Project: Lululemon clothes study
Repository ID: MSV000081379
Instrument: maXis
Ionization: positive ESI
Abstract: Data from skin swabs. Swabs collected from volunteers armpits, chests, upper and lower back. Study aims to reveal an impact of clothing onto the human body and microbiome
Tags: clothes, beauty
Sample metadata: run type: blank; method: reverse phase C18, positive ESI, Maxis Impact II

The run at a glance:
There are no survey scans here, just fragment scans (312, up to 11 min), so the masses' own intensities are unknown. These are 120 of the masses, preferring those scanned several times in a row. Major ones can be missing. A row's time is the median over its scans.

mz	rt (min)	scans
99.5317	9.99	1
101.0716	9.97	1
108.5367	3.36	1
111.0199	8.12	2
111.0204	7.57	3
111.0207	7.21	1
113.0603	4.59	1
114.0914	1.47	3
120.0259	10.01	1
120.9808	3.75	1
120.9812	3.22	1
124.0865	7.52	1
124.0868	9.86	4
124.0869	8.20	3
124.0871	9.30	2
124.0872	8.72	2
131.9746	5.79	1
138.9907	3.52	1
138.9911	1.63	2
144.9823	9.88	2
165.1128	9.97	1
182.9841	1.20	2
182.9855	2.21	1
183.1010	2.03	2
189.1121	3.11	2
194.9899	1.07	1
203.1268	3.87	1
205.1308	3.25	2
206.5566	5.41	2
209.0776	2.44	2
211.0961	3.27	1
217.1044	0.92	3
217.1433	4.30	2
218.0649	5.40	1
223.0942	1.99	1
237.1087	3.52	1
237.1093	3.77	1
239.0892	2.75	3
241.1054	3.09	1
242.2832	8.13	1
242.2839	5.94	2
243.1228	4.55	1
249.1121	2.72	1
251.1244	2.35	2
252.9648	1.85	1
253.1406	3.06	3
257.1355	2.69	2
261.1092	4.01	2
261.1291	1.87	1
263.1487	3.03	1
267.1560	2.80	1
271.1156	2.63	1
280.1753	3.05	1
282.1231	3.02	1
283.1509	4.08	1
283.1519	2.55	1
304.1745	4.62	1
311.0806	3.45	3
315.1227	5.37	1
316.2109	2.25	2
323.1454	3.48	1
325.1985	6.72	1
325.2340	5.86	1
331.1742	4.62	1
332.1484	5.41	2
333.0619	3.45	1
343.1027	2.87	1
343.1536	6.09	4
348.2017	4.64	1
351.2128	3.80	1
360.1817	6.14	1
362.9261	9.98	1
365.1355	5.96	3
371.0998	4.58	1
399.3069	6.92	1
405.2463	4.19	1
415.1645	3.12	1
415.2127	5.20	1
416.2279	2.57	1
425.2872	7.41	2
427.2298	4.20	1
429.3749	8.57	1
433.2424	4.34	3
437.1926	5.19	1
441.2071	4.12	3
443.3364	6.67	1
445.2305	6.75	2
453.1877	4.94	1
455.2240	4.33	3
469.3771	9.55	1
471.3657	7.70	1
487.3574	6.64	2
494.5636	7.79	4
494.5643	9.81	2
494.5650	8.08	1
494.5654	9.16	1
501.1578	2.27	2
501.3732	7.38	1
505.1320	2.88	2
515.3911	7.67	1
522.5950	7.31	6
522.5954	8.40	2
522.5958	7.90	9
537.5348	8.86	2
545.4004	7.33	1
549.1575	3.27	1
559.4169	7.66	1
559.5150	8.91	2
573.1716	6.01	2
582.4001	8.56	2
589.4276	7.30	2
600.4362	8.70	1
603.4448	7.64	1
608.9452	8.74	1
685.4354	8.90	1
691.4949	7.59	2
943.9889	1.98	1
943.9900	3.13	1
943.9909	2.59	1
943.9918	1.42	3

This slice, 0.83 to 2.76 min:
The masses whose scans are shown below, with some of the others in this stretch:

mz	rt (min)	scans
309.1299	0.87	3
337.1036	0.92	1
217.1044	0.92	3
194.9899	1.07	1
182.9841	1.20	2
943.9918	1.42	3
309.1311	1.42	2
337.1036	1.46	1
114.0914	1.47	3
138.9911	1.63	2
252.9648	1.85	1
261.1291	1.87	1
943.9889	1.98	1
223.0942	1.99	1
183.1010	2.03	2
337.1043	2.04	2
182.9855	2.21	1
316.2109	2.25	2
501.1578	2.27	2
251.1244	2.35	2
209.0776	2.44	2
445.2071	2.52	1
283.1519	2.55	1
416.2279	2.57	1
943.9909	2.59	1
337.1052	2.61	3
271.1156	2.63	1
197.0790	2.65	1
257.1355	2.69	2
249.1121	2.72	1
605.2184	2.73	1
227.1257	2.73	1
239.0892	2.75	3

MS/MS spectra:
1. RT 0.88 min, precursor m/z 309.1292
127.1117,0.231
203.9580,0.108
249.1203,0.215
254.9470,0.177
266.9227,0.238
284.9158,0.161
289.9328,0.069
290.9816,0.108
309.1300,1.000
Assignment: Ion formula probably C14H22NaO6+. This ion alone may not settle the call.

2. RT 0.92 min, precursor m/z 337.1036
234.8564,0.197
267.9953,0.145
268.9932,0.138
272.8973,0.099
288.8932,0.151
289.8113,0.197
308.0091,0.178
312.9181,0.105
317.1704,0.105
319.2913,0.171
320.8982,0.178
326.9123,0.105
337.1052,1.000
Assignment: Ion formula probably C18H18NaO5+. This ion alone may not settle the call. Some main peaks are unassigned, so the spectrum may be mixed.

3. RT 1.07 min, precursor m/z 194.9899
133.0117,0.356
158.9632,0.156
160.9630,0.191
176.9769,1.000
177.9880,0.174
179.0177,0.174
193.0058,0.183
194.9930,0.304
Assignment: Ion formula probably C6H4NaO6+. This scan alone may not settle the call.

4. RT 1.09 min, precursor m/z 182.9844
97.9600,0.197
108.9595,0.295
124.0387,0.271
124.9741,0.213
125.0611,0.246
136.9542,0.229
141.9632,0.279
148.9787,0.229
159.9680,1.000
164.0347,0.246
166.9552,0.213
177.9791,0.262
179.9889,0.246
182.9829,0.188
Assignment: Reads as inorganic or metal-containing ion. This scan alone may not settle the call. (p = 0.78)

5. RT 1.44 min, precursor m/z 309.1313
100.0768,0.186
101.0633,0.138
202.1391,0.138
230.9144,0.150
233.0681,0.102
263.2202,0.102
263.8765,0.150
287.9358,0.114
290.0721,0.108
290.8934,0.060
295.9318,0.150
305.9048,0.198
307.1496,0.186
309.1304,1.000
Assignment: Ion formula probably C14H22NaO6+. This ion alone may not settle the call. Some main peaks are unassigned, so the spectrum may be mixed.

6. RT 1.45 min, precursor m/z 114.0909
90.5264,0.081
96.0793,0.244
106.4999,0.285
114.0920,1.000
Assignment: Ion formula C6H12NO+; adduct and structure open. This scan alone may not settle the call.

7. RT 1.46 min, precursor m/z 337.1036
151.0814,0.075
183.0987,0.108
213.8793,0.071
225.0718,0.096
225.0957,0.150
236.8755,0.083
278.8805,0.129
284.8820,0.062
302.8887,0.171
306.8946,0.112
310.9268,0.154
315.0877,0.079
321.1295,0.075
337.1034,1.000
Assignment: Ion formula C18H18NaO5+; adduct and structure open. This ion alone may not settle the call.

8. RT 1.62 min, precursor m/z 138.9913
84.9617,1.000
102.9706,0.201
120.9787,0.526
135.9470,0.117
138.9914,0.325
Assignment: Probably not a sample metabolite as such: calcium adduct ion, CaCH7O5+. (p = 0.79)

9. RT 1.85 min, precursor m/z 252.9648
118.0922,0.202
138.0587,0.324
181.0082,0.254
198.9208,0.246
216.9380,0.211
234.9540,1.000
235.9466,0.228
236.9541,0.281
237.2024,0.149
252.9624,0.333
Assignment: Reads as inorganic or metal-containing ion. This scan alone may not settle the call. (p = 0.74)

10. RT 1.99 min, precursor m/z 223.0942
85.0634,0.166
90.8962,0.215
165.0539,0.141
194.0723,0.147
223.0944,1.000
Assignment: Ion formula probably C10H16NaO4+. This ion alone may not settle the call.

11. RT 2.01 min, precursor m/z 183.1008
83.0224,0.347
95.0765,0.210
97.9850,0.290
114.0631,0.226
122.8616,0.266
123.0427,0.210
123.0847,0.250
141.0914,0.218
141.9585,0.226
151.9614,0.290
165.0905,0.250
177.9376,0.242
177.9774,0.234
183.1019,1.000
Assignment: Ion formula C10H15O3+; adduct and structure open. This scan alone may not settle the call. Some main peaks are unassigned, so the spectrum may be mixed.

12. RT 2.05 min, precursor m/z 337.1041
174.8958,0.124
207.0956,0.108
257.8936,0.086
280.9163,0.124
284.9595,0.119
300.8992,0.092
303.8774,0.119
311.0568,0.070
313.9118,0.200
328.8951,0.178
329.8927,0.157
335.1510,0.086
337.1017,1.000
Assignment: Ion formula probably C18H18NaO5+. This ion alone may not settle the call.

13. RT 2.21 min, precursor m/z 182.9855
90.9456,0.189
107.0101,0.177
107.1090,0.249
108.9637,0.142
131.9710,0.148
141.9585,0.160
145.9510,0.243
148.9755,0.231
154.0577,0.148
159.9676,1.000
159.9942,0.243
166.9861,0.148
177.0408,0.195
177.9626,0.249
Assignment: Reads as inorganic or metal-containing ion. This scan alone may not settle the call. (p = 0.64)

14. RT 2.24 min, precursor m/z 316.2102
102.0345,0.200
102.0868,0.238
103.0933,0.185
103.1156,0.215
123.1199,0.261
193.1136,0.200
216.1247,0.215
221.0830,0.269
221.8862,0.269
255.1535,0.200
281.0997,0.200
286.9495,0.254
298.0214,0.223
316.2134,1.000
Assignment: Ion formula probably C16H30NO5+. This scan alone may not settle the call. Some main peaks are unassigned, so the spectrum may be mixed.

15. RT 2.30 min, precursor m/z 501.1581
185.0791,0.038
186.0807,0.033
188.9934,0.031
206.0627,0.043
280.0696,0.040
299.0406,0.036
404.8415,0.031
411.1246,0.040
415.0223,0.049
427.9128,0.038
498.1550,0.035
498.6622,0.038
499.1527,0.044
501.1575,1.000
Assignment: Ion formula probably C20H30NaO13+. This ion alone may not settle the call.

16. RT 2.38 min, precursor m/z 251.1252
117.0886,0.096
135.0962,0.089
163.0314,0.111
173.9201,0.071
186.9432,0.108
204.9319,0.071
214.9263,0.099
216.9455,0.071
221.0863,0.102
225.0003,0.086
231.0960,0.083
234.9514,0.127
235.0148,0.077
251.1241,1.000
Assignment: Ion formula probably C12H20NaO4+. This scan alone may not settle the call.

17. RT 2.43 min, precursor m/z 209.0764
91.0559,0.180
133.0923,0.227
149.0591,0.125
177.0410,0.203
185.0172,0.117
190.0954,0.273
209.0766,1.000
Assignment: Ion formula probably C9H14NaO4+. This scan alone may not settle the call.

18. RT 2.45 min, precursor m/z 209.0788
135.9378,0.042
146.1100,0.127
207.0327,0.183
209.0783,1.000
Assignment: Ion formula probably C9H14NaO4+. This scan alone may not settle the call.

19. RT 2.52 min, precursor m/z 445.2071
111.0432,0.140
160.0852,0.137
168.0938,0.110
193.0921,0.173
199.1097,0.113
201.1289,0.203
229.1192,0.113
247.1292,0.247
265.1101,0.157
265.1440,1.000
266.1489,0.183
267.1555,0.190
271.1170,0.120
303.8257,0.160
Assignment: Ion C21H33O10+, likely [M+H]+ of C21H32O10; structure open. (p = 0.83).
Peaks: m/z 271.1170 C13H19O6+; m/z 265.1440 C15H21O4+; m/z 265.1101 C14H17O5+; m/z 201.1289 C14H17O+; m/z 199.1097 C14H15O+; m/z 111.0432 C6H7O2+
Structure candidates for C21H32O10 [M+H]+, most likely first: dihydrophaseic acid 4-O-glucoside, CC(C=CC1(O)C2(C)COC1(C)CC(OC1OC(CO)C(O)C(O)C1O)C2)=CC(=O)O: 44%; not listed: 56%

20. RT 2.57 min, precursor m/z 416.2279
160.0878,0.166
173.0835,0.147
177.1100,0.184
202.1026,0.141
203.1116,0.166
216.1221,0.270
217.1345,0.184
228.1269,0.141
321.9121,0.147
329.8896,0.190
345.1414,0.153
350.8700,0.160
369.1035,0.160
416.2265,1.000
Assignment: Ion formula C20H34NO8+; adduct and structure open. This scan alone may not settle the call. Some main peaks are unassigned, so the spectrum may be mixed.

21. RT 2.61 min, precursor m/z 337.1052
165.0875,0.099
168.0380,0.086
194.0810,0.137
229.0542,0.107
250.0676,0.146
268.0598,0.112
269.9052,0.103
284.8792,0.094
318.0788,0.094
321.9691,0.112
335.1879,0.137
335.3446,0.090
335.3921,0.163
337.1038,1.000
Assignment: Ion formula probably C18H18NaO5+. This ion alone may not settle the call.

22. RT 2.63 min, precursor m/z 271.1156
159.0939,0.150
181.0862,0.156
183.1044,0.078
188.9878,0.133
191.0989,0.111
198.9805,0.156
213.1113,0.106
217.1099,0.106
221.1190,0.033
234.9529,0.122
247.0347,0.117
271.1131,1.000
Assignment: Ion formula C11H20NaO6+; adduct and structure open. This ion alone may not settle the call.

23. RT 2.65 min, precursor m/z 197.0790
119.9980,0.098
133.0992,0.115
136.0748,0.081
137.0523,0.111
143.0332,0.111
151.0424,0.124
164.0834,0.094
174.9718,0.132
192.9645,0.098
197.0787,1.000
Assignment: Ion formula C8H14NaO4+; adduct and structure open. This ion alone may not settle the call.

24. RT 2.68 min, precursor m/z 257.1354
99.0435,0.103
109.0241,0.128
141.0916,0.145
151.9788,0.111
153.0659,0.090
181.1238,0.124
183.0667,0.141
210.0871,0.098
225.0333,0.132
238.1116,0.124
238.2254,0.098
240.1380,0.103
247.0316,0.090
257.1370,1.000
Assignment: Ion formula probably C11H22NaO5+. This ion alone may not settle the call.

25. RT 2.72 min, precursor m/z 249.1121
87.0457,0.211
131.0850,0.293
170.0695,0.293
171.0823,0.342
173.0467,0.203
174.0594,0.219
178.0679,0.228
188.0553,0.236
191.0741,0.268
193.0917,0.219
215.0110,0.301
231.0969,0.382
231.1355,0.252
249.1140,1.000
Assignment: Ion formula C14H17O4+; adduct and structure open. This scan alone may not settle the call. Some main peaks are unassigned, so the spectrum may be mixed.

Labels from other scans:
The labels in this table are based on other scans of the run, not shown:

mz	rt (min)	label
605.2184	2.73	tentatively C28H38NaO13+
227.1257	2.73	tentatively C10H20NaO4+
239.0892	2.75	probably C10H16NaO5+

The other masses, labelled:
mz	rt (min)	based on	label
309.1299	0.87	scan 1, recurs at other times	tentatively C14H22NaO6+ (perhaps background, or a peak's tail)
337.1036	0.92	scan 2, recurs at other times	tentatively C18H18NaO5+ (the spectrum may be mixed) (perhaps background, or a peak's tail)
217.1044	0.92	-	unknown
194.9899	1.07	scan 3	tentatively C6H4NaO6+
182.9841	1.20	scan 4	probably an inorganic or metal-containing ion
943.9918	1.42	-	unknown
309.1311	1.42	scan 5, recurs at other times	tentatively C14H22NaO6+ (the spectrum may be mixed) (perhaps background, or a peak's tail)
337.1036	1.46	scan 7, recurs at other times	probably C18H18NaO5+ (perhaps background, or a peak's tail)
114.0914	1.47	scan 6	probably C6H12NO+
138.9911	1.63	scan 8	probably a calcium adduct ion
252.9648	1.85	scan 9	probably an inorganic or metal-containing ion
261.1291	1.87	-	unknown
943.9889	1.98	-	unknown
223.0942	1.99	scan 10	tentatively C10H16NaO4+
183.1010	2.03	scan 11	probably C10H15O3+ (the spectrum may be mixed)
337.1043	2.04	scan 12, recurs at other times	tentatively C18H18NaO5+ (perhaps background, or a peak's tail)
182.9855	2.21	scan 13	probably an inorganic or metal-containing ion
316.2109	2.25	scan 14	tentatively C16H30NO5+ (the spectrum may be mixed)
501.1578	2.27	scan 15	tentatively C20H30NaO13+
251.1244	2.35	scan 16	tentatively C12H20NaO4+
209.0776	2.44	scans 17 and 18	tentatively C9H14NaO4+
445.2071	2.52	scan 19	probably C21H32O10 [M+H]+
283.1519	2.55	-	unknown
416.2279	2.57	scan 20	probably C20H34NO8+ (the spectrum may be mixed)
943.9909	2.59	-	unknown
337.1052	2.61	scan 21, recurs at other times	tentatively C18H18NaO5+ (perhaps background, or a peak's tail)
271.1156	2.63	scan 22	probably C11H20NaO6+
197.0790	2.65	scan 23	probably C8H14NaO4+
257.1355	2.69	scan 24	tentatively C11H22NaO5+
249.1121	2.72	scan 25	probably C14H17O4+ (the spectrum may be mixed)